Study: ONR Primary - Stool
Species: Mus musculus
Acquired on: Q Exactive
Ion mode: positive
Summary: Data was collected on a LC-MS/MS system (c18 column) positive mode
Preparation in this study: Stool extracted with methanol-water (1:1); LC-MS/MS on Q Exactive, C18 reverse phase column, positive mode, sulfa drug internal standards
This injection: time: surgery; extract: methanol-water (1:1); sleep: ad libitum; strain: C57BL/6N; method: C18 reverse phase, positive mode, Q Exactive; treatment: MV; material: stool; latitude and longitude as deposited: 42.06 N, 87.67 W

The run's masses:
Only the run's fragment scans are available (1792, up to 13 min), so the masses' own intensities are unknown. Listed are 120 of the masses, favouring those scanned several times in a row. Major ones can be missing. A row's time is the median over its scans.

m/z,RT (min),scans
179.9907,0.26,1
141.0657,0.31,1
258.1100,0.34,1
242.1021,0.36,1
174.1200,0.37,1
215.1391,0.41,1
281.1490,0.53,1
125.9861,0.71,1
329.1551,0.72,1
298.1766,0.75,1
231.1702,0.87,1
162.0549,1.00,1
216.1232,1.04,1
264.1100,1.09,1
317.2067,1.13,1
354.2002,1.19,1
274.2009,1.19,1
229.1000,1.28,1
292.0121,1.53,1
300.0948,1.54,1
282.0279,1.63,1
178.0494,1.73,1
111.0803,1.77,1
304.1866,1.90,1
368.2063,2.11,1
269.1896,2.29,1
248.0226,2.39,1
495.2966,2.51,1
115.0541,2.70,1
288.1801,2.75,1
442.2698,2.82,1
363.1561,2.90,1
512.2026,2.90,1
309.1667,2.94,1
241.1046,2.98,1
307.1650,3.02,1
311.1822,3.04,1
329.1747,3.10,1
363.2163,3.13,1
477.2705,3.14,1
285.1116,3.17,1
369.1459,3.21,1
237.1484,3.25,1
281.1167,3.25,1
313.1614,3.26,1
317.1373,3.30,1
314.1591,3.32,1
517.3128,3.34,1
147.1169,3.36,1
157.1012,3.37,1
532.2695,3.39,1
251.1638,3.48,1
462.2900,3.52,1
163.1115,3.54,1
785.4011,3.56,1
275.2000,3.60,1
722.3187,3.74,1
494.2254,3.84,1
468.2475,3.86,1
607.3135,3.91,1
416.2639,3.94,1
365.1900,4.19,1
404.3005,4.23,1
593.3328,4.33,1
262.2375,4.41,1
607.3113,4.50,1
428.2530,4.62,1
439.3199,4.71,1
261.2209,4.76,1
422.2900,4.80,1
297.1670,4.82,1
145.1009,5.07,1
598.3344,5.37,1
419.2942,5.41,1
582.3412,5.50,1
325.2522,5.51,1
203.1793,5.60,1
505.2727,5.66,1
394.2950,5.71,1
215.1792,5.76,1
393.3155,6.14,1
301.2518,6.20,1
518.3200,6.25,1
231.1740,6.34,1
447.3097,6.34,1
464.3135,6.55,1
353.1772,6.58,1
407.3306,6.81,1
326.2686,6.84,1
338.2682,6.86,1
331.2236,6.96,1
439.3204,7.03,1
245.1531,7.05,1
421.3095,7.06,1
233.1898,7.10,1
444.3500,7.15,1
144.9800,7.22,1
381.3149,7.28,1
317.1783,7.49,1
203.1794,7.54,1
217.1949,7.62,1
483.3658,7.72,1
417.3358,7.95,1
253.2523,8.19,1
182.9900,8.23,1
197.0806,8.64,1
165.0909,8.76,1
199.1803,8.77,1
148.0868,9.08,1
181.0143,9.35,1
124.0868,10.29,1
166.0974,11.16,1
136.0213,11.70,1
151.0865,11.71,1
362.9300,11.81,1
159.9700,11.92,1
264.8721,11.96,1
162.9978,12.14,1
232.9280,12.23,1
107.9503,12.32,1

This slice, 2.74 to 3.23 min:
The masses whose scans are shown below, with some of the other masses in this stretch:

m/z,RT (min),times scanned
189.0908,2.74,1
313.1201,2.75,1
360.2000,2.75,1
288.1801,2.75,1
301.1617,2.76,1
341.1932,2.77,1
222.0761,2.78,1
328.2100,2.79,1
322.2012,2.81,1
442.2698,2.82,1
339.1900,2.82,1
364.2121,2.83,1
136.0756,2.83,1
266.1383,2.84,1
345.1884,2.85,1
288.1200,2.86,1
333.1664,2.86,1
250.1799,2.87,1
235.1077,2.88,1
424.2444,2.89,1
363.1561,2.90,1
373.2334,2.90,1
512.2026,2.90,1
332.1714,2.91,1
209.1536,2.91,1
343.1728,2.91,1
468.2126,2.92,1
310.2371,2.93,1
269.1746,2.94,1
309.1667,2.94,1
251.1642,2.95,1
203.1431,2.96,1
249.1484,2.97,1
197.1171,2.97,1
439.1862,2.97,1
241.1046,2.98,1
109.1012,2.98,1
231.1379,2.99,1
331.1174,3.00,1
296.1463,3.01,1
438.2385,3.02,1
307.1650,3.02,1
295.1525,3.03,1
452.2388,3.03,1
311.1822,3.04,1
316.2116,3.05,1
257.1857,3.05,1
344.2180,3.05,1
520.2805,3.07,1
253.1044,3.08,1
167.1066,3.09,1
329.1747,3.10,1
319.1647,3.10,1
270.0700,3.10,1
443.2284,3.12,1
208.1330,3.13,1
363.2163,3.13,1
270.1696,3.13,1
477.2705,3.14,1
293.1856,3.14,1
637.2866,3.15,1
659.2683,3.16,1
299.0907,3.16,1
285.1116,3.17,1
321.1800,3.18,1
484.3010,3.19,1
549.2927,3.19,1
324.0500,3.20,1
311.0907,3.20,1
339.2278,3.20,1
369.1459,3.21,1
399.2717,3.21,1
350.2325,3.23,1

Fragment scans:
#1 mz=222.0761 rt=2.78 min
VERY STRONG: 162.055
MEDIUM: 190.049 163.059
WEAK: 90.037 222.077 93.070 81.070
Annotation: C11H12NO4+; most likely C11H11NO4 as [M+H]+. No structure assigned.
Possible structures for C11H11NO4 [M+H]+ (probability):
- Methyl 5-hydroxyoxindole-3-acetate, COC(=O)CC1C(=O)Nc2ccc(O)cc21, p=0.12
- something else, p=0.88
Annotated peaks:
- 162.055: C9H8NO2+
- 190.049: C10H8NO3+
- 222.077: C11H12NO4+ (precursor)

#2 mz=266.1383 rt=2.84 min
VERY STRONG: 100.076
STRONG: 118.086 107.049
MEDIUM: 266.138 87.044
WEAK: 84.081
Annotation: The ion is C14H20NO4+.
Annotated peaks:
- 84.081: C5H10N+
- 87.044: C4H7O2+
- 100.076: C5H10NO+
- 107.049: C7H7O+
- 118.086: C5H12NO2+
- 266.138: C14H20NO4+ (precursor)

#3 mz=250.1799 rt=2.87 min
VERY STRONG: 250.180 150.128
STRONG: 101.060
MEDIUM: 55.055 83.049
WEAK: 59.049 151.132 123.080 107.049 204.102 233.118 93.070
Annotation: The ion is C15H24NO2+.
Annotated peaks:
- 55.055: C4H7+
- 59.049: C3H7O+
- 83.049: C5H7O+
- 101.060: C5H9O2+
- 150.128: C10H16N+
- 250.180: C15H24NO2+ (precursor)

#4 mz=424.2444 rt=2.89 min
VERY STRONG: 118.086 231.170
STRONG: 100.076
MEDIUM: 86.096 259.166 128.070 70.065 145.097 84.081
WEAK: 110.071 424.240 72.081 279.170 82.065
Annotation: C21H34N3O6+; most likely C21H33N3O6 as [M+H]+. No structure assigned.
Annotated peaks:
- 70.065: C4H8N+
- 84.081: C5H10N+
- 86.096: C5H12N+
- 100.076: C5H10NO+
- 118.086: C5H12NO2+
- 128.070: C6H10NO2+
- 145.097: C6H13N2O2+
- 231.170: C11H23N2O3+
- 424.240: C21H34N3O6+ (precursor)

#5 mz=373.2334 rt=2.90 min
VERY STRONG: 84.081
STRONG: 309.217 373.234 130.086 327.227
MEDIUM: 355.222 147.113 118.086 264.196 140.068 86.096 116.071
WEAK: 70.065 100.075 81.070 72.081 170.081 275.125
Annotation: C18H33N2O6+; most likely C18H32N2O6 as [M+H]+. No structure assigned. Likely class: Carboxylic acids and derivatives.
Annotated peaks:
- 70.065: C4H8N+
- 72.081: C4H10N+
- 81.070: C6H9+
- 84.081: C5H10N+
- 86.096: C5H12N+
- 100.075: C5H10NO+
- 116.071: C5H10NO2+
- 118.086: C5H12NO2+
- 130.086: C6H12NO2+
- 147.113: C6H15N2O2+
- 170.081: C8H12NO3+
- 264.196: C16H26NO2+
- 309.217: C17H29N2O3+
- 327.227: C17H31N2O4+
- 355.222: C18H31N2O5+
- 373.234: C18H33N2O6+ (precursor)

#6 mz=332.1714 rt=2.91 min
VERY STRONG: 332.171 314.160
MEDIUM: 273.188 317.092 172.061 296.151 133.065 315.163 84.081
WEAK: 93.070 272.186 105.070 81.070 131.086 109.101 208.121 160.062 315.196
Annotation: C16H22N5O3+ fits the precursor's mass; [M+H]+ of C16H21N5O3. Structure not assigned.
Annotated peaks:
- 84.081: C5H10N+
- 93.070: C7H9+
- 133.065: C9H9O+
- 172.061: C8H6N5+
- 296.151: C16H18N5O+
- 314.160: C16H20N5O2+
- 332.171: C16H22N5O3+ (precursor)

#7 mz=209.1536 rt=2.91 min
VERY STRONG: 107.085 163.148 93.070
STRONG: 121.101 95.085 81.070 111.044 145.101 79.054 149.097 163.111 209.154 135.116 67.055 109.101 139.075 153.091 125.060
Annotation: The ion is C13H21O2+.
Annotated peaks:
- 67.055: C5H7+
- 79.054: C6H7+
- 81.070: C6H9+
- 93.070: C7H9+
- 95.085: C7H11+
- 107.085: C8H11+
- 109.101: C8H13+
- 111.044: C6H7O2+
- 121.101: C9H13+
- 125.060: C7H9O2+
- 135.116: C10H15+
- 139.075: C8H11O2+
- 145.101: C11H13+
- 149.097: C10H13O+
- 153.091: C9H13O2+
- 163.111: C11H15O+
- 163.148: C12H19+
- 209.154: C13H21O2+ (precursor)

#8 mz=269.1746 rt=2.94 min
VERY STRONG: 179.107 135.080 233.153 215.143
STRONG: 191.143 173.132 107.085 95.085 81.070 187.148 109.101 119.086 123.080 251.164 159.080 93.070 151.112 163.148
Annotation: C15H25O4+; most likely C15H24O4 as [M+H]+. No structure assigned.
Annotated peaks:
- 81.070: C6H9+
- 93.070: C7H9+
- 95.085: C7H11+
- 107.085: C8H11+
- 109.101: C8H13+
- 119.086: C9H11+
- 123.080: C8H11O+
- 135.080: C9H11O+
- 151.112: C10H15O+
- 163.148: C12H19+
- 173.132: C13H17+
- 179.107: C11H15O2+
- 187.148: C14H19+
- 191.143: C13H19O+
- 215.143: C15H19O+
- 233.153: C15H21O2+
- 251.164: C15H23O3+

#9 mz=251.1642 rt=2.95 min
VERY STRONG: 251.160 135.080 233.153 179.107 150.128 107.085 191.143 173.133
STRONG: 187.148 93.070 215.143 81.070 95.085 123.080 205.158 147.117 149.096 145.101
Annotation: Elutes with scan 8, and together they fit one molecule, C15H24O4, as [M+H]+ there and [M+H-H2O]+ here. The ion is then C15H23O3+.
Annotated peaks:
- 81.070: C6H9+
- 93.070: C7H9+
- 95.085: C7H11+
- 107.085: C8H11+
- 123.080: C8H11O+
- 135.080: C9H11O+
- 145.101: C11H13+
- 147.117: C11H15+
- 149.096: C10H13O+
- 173.133: C13H17+
- 187.148: C14H19+
- 191.143: C13H19O+
- 205.158: C14H21O+
- 215.143: C15H19O+
- 233.153: C15H21O2+

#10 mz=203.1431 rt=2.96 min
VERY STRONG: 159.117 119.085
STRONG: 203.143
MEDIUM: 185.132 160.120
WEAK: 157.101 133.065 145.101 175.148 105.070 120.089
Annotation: The ion is C14H19O+. May be an in-source fragment.
Annotated peaks:
- 119.085: C9H11+
- 133.065: C9H9O+
- 157.101: C12H13+
- 159.117: C12H15+
- 185.132: C14H17+
- 203.143: C14H19O+ (precursor)

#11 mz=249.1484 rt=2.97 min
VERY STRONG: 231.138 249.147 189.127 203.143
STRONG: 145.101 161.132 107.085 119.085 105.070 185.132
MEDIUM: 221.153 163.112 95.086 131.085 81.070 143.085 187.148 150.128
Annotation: The ion is C15H21O3+.
Annotated peaks:
- 81.070: C6H9+
- 95.086: C7H11+
- 105.070: C8H9+
- 107.085: C8H11+
- 119.085: C9H11+
- 131.085: C10H11+
- 143.085: C11H11+
- 145.101: C11H13+
- 161.132: C12H17+
- 163.112: C11H15O+
- 185.132: C14H17+
- 187.148: C14H19+
- 189.127: C13H17O+
- 203.143: C14H19O+
- 221.153: C14H21O2+
- 231.138: C15H19O2+
- 249.147: C15H21O3+ (precursor)

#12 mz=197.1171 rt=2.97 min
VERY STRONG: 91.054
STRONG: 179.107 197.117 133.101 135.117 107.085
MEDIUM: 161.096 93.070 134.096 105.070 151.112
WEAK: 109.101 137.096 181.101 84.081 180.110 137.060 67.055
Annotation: Tentative: Loliolide (C11H16O3, [M+H]+), CC1(C)CC(O)CC2(C)OC(=O)C=C12, or a close isomer.
Annotated peaks:
- 91.054: C7H7+
- 93.070: C7H9+
- 105.070: C8H9+
- 107.085: C8H11+
- 109.101: C8H13+
- 133.101: C10H13+
- 135.117: C10H15+
- 137.060: C8H9O2+
- 137.096: C9H13O+
- 151.112: C10H15O+
- 161.096: C11H13O+
- 179.107: C11H15O2+
- 197.117: C11H17O3+ (precursor)

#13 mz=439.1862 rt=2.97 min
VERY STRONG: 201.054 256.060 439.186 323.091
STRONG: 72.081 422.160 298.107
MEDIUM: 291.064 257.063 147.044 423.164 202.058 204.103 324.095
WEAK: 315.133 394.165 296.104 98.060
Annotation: Ion formula probably C24H27N2O6+.
Annotated peaks:
- 72.081: C4H10N+
- 147.044: C9H7O2+
- 201.054: C12H9O3+
- 204.103: C12H14NO2+
- 256.060: C14H10NO4+
- 291.064: C18H11O4+
- 298.107: C17H16NO4+
- 315.133: C17H19N2O4+
- 323.091: C19H15O5+
- 394.165: C23H24NO5+
- 422.160: C24H24NO6+
- 439.186: C24H27N2O6+ (precursor)

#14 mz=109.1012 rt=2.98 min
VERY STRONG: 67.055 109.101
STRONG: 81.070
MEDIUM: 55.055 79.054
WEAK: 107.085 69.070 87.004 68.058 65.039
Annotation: The ion is C8H13+.
Annotated peaks:
- 55.055: C4H7+
- 67.055: C5H7+
- 79.054: C6H7+
- 81.070: C6H9+
- 109.101: C8H13+ (precursor)

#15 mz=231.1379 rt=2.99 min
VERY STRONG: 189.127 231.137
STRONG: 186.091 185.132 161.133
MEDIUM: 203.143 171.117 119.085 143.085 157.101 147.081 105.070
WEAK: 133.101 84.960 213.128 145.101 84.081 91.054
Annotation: The ion is C15H19O2+.
Annotated peaks:
- 105.070: C8H9+
- 119.085: C9H11+
- 133.101: C10H13+
- 143.085: C11H11+
- 147.081: C10H11O+
- 157.101: C12H13+
- 161.133: C12H17+
- 171.117: C13H15+
- 185.132: C14H17+
- 189.127: C13H17O+
- 203.143: C14H19O+
- 213.128: C15H17O+
- 231.137: C15H19O2+ (precursor)

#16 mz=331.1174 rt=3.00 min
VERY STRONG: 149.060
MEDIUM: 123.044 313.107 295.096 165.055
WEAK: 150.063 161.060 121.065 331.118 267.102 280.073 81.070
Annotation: C18H19O6+; most likely C18H18O6 as [M+H]+. No structure assigned.
Possible structures for C18H18O6 [M+H]+ (probability):
- 3,4-bis[(3,4-dihydroxyphenyl)methyl]oxolan-2-one, O=C1OCC(Cc2ccc(O)c(O)c2)C1Cc1ccc(O)c(O)c1, p=0.13
- O=C1OCC(Cc2cc(O)cc(O)c2)C1Cc1cc(O)cc(O)c1 (in silico), p=0.06
- something else, p=0.81
Annotated peaks:
- 123.044: C7H7O2+
- 149.060: C9H9O2+
- 165.055: C9H9O3+
- 295.096: C18H15O4+
- 313.107: C18H17O5+
- 331.118: C18H19O6+ (precursor)

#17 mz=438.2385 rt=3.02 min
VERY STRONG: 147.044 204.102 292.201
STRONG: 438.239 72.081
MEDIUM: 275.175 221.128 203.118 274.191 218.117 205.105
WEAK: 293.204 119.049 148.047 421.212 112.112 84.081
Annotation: C25H31N3O4, seen as [M+H]+. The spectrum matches Dicoumaroyl Spermidine, O=C(C=Cc1ccc(O)cc1)NCCCCNCCCNC(=O)C=Cc1ccc(O)cc1 (MSI level 2). (Benzenoids / Benzene and substituted derivatives).
Annotated peaks:
- 72.081: C4H10N+
- 119.049: C8H7O+ (piece *C=Cc1ccc(O)cc1)
- 147.044: C9H7O2+ coumaroyl acylium
- 203.118: C12H15N2O+
- 204.102: C12H14NO2+ (piece *CCCNC(=O)C=Cc1ccc(O)cc1)
- 221.128: C12H17N2O2+ (piece *NCCCNC(=O)C=Cc1ccc(O)cc1)
- 274.191: C16H24N3O+
- 275.175: C16H23N2O2+
- 292.201: C16H26N3O2+
- 421.212: C25H29N2O4+
- 438.239: C25H32N3O4+ (precursor)

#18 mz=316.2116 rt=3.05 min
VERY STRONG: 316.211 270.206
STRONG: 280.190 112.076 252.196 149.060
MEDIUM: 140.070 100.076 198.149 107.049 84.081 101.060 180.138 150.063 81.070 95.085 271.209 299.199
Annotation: C16H30NO5+; most likely C16H29NO5 as [M+H]+. No structure assigned.
Annotated peaks:
- 81.070: C6H9+
- 84.081: C5H10N+
- 95.085: C7H11+
- 100.076: C5H10NO+
- 101.060: C5H9O2+
- 107.049: C7H7O+
- 112.076: C6H10NO+
- 140.070: C7H10NO2+
- 149.060: C9H9O2+
- 180.138: C11H18NO+
- 198.149: C11H20NO2+
- 252.196: C15H26NO2+
- 270.206: C15H28NO3+
- 280.190: C16H26NO3+
- 316.211: C16H30NO5+ (precursor)

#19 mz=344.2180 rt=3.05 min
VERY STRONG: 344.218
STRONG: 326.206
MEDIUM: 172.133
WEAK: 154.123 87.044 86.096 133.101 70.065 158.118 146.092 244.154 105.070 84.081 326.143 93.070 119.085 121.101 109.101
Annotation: Formula only (level 4): C16H29N3O5, [M+H]+.
Annotated peaks:
- 70.065: C4H8N+
- 84.081: C5H10N+
- 86.096: C5H12N+
- 87.044: C4H7O2+
- 93.070: C7H9+
- 105.070: C8H9+
- 109.101: C8H13+
- 119.085: C9H11+
- 121.101: C9H13+
- 133.101: C10H13+
- 146.092: C5H12N3O2+
- 154.123: C9H16NO+
- 158.118: C8H16NO2+
- 172.133: C9H18NO2+
- 244.154: C12H22NO4+
- 326.206: C16H28N3O4+
- 344.218: C16H30N3O5+ (precursor)

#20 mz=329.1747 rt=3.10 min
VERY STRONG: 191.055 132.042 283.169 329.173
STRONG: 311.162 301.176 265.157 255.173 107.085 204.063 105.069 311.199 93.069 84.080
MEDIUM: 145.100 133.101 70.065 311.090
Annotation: Neutral losses: CH2O2 to 283.169. Small ions: 133.101 C10H13+, 107.085 C8H11+, 105.069 C8H9+, 93.069 C7H9+, 84.080 C5H10N+, 70.065 C4H8N+. No formula scored well. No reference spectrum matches.

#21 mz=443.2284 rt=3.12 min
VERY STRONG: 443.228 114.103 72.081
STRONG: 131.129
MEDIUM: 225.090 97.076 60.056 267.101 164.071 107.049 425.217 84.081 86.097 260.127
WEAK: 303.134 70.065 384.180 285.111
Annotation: C23H31N4O5+; most likely C23H30N4O5 as [M+H]+. No structure assigned.
Annotated peaks:
- 70.065: C4H8N+
- 72.081: C4H10N+
- 84.081: C5H10N+
- 86.097: C5H12N+
- 97.076: C5H9N2+
- 107.049: C7H7O+
- 114.103: C5H12N3+
- 131.129: C5H15N4+
- 164.071: C9H10NO2+
- 225.090: C15H13O2+
- 260.127: C15H18NO3+
- 267.101: C17H15O3+
- 303.134: C16H19N2O4+
- 425.217: C23H29N4O4+
- 443.228: C23H31N4O5+ (precursor)

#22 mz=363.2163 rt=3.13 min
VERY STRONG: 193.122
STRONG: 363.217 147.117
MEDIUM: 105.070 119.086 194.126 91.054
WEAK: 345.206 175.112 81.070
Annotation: The ion is C21H31O5+.
Annotated peaks:
- 91.054: C7H7+
- 105.070: C8H9+
- 119.086: C9H11+
- 147.117: C11H15+
- 175.112: C12H15O+
- 193.122: C12H17O2+
- 345.206: C21H29O4+
- 363.217: C21H31O5+ (precursor)

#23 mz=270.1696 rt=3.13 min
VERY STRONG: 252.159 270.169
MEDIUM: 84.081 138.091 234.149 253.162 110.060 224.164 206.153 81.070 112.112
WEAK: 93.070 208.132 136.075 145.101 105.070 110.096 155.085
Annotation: The ion is C14H24NO4+.
Possible structures for C14H23NO4 [M+H]+ (probability):
- O=C(O)CCCCCCCC(=O)C=CC=NCCO, p=0.14
- CCCCCCCC(O)=C1C(=O)C(CCO)N=C1O (in silico), p=0.03
- something else, p=0.83
Annotated peaks:
- 81.070: C6H9+
- 84.081: C5H10N+
- 93.070: C7H9+
- 110.060: C6H8NO+
- 112.112: C7H14N+
- 136.075: C8H10NO+
- 138.091: C8H12NO+
- 206.153: C13H20NO+
- 208.132: C12H18NO2+
- 224.164: C13H22NO2+
- 234.149: C14H20NO2+
- 252.159: C14H22NO3+
- 270.169: C14H24NO4+ (precursor)

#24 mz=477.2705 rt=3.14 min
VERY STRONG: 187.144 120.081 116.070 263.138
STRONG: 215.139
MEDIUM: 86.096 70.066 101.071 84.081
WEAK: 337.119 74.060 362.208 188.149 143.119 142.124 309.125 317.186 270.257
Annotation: C24H37N4O6+; most likely C24H36N4O6 as [M+H]+. No structure assigned. Likely class: Polypeptides.
Possible structures for C24H36N4O6 [M+H]+ (probability):
- CCC(C)C(NC(=O)C(N)C(C)O)C(=O)NC(Cc1ccccc1)C(=O)N1CCCC1C(=O)O (in silico), p=0.19
- CC(C)CC(NC(=O)C(N)C(C)O)C(=O)NC(Cc1ccccc1)C(=O)N1CCCC1C(=O)O (in silico), p=0.03
- something else, p=0.78
Annotated peaks:
- 70.066: C4H8N+
- 84.081: C5H10N+
- 86.096: C5H12N+
- 101.071: C4H9N2O+
- 116.070: C5H10NO2+
- 120.081: C8H10N+
- 187.144: C9H19N2O2+
- 215.139: C10H19N2O3+
- 263.138: C14H19N2O3+

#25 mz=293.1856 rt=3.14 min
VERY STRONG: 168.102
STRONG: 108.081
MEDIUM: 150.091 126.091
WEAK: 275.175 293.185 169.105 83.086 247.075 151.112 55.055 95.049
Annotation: The ion is C16H25N2O3+.
Annotated peaks:
- 108.081: C7H10N+
- 126.091: C7H12NO+
- 150.091: C9H12NO+
- 168.102: C9H14NO2+
- 275.175: C16H23N2O2+
- 293.185: C16H25N2O3+ (precursor)

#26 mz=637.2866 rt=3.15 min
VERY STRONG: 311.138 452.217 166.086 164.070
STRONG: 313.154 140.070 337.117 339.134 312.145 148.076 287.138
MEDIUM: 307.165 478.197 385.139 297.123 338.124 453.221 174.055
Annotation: C33H41N4O9+; most likely C33H40N4O9 as [M+H]+. No structure assigned. Likely class: Tetrapyrroles and derivatives.
Possible structures for C33H40N4O9 [M+H]+ (probability):
- CC1=C(CCC(=O)O)C(=Cc2[nH]c(CC3NC(=O)C(C(O)CO)=C3C)c(C)c2CCC(=O)O)N=C1C=C1NC(=O)C(C)=C1CCO (in silico), p=0.06
- Cc1c(C=O)[nH]c(Cc2[nH]c3c(c2C)C(=O)C(C(=O)O)C3c2[nH]c(CC3NC(=O)C(CO)C3C)c(C)c2CCC(=O)O)c1CCO (in silico), p=0.05
- something else, p=0.89
Annotated peaks:
- 140.070: C7H10NO2+
- 148.076: C9H10NO+
- 164.070: C9H10NO2+
- 166.086: C9H12NO2+
- 174.055: C10H8NO2+
- 287.138: C16H19N2O3+
- 297.123: C17H17N2O3+
- 307.165: C16H23N2O4+
- 311.138: C18H19N2O3+
- 312.145: C15H22NO6+
- 313.154: C18H21N2O3+
- 337.117: C19H17N2O4+
- 338.124: C16H20NO7+
- 339.134: C19H19N2O4+
- 385.139: C20H21N2O6+
- 452.217: C25H30N3O5+
- 478.197: C26H28N3O6+

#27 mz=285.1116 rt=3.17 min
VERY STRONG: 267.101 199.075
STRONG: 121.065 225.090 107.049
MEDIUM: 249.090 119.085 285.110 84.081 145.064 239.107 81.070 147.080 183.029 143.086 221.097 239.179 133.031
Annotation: Level 4: C17H17O4+.
Annotated peaks:
- 81.070: C6H9+
- 107.049: C7H7O+
- 119.085: C9H11+
- 121.065: C8H9O+
- 143.086: C11H11+
- 145.064: C10H9O+
- 147.080: C10H11O+
- 199.075: C13H11O2+
- 221.097: C16H13O+
- 225.090: C15H13O2+
- 239.107: C16H15O2+
- 249.090: C17H13O2+
- 267.101: C17H15O3+
- 285.110: C17H17O4+ (precursor)

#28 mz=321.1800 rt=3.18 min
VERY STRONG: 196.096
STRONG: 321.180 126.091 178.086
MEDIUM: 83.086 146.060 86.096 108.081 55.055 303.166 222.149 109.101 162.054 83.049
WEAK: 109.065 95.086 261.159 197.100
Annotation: Ion formula probably C17H25N2O4+.
Annotated peaks:
- 55.055: C4H7+
- 83.049: C5H7O+
- 83.086: C6H11+
- 86.096: C5H12N+
- 95.086: C7H11+
- 108.081: C7H10N+
- 109.065: C7H9O+
- 109.101: C8H13+
- 126.091: C7H12NO+
- 146.060: C9H8NO+
- 162.054: C9H8NO2+
- 178.086: C10H12NO2+
- 196.096: C10H14NO3+
- 222.149: C13H20NO2+
- 261.159: C15H21N2O2+
- 321.180: C17H25N2O4+ (precursor)

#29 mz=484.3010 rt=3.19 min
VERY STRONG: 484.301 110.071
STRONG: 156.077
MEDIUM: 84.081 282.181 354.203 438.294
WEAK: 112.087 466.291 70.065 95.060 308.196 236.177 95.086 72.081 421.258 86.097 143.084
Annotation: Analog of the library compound (CCCCCCCCCCCC(=O)NC(Cc1c[nH]cn1)C(=O)O); mass difference +146.0579, +C6H10O4. That gives C24H41N3O7 ([M+H]+). The link is tentative.
Annotated peaks:
- 95.060: C5H7N2+
- 95.086: C7H11+
- 110.071: C5H8N3+
- 112.087: C5H10N3+
- 156.077: C6H10N3O2+
- 466.291: C24H40N3O6+
- 484.301: C24H42N3O7+ (precursor)

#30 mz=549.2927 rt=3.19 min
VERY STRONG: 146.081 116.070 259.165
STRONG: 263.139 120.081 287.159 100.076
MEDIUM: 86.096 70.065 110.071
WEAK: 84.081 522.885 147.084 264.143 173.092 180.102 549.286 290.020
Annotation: The ion is C27H41N4O8+. Likely class: Carboxylic acids and derivatives.
Annotated peaks:
- 70.065: C4H8N+
- 86.096: C5H12N+
- 100.076: C5H10NO+
- 110.071: C5H8N3+
- 116.070: C5H10NO2+
- 120.081: C8H10N+
- 146.081: C6H12NO3+
- 259.165: C12H23N2O4+
- 263.139: C14H19N2O3+
- 287.159: C13H23N2O5+
- 549.286: C27H41N4O8+ (precursor)

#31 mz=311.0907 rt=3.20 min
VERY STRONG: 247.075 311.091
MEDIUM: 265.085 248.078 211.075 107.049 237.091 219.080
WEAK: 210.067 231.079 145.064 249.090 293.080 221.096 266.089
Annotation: C18H15O5+; most likely C18H14O5 as [M+H]+. No structure assigned.
Annotated peaks:
- 107.049: C7H7O+
- 211.075: C14H11O2+
- 219.080: C16H11O+
- 237.091: C16H13O2+
- 247.075: C17H11O2+
- 265.085: C17H13O3+
- 311.091: C18H15O5+ (precursor)

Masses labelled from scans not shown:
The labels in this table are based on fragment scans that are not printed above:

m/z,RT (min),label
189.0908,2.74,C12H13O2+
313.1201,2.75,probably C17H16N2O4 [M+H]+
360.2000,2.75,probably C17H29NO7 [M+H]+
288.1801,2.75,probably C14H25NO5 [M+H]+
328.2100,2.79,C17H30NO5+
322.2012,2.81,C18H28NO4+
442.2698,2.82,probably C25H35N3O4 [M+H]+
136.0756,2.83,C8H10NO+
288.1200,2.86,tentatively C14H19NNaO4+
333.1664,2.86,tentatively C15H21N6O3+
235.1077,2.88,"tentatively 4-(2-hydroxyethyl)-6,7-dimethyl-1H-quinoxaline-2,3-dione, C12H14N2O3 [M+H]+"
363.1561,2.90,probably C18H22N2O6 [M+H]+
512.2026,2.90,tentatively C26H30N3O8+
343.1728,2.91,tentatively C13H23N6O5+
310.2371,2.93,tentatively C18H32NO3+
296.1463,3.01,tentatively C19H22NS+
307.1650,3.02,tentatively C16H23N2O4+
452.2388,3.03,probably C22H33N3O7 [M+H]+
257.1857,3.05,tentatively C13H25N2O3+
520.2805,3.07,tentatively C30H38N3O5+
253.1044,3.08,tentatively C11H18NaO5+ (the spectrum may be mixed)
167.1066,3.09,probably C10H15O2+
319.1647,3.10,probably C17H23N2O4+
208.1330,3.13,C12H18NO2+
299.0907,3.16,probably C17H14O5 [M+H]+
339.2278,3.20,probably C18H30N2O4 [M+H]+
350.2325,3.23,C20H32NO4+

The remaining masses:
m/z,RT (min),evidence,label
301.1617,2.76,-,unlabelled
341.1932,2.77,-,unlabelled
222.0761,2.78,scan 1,probably C11H11NO4 [M+H]+
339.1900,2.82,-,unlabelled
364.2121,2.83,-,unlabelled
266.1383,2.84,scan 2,C14H20NO4+
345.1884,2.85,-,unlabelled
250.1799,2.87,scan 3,C15H24NO2+
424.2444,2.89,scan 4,probably C21H33N3O6 [M+H]+
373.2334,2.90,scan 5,probably C18H32N2O6 [M+H]+
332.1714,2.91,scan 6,probably C16H21N5O3 [M+H]+
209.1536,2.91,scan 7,C13H21O2+
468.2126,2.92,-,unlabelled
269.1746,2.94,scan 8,probably C15H24O4 [M+H]+
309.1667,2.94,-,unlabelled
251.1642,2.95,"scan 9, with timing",probably [M+H-H2O]+ of the molecule that gives 269.1746 (C15H24O4)
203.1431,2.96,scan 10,C14H19O+
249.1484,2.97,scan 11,C15H21O3+
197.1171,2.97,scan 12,"tentatively Loliolide or an isomer, C11H16O3 [M+H]+"
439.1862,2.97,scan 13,tentatively C24H27N2O6+
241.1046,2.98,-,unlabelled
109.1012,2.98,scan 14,C8H13+
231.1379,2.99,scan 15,C15H19O2+
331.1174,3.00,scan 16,probably C18H18O6 [M+H]+
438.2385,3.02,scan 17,"putatively Dicoumaroyl Spermidine, C25H31N3O4 [M+H]+"
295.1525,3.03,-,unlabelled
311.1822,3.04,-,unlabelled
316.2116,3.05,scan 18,probably C16H29NO5 [M+H]+
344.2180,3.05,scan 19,probably C16H29N3O5 [M+H]+
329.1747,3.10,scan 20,unlabelled
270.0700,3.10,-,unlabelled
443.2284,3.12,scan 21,probably C23H30N4O5 [M+H]+
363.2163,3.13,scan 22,C21H31O5+
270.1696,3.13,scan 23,C14H24NO4+
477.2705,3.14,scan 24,probably C24H36N4O6 [M+H]+
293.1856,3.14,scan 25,C16H25N2O3+
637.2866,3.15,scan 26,probably C33H40N4O9 [M+H]+
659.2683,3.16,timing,probably [M+Na]+ of the molecule that gives 637.2866 (C33H40N4O9)
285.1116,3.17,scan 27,C17H17O4+
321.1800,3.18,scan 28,tentatively C17H25N2O4+
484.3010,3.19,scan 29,probably C24H41N3O7 [M+H]+
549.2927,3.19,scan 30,C27H41N4O8+
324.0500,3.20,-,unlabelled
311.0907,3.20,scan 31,probably C18H14O5 [M+H]+
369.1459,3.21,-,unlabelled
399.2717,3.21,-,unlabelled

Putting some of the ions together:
- At 2.94 min, 2 masses probably come from one molecule, C15H24O4: 269.1746 [M+H]+ and 251.1642 [M+H-H2O]+.
- At 3.15 min, 2 masses probably come from one molecule, C33H40N4O9: 637.2866 [M+H]+ and 659.2683 [M+Na]+.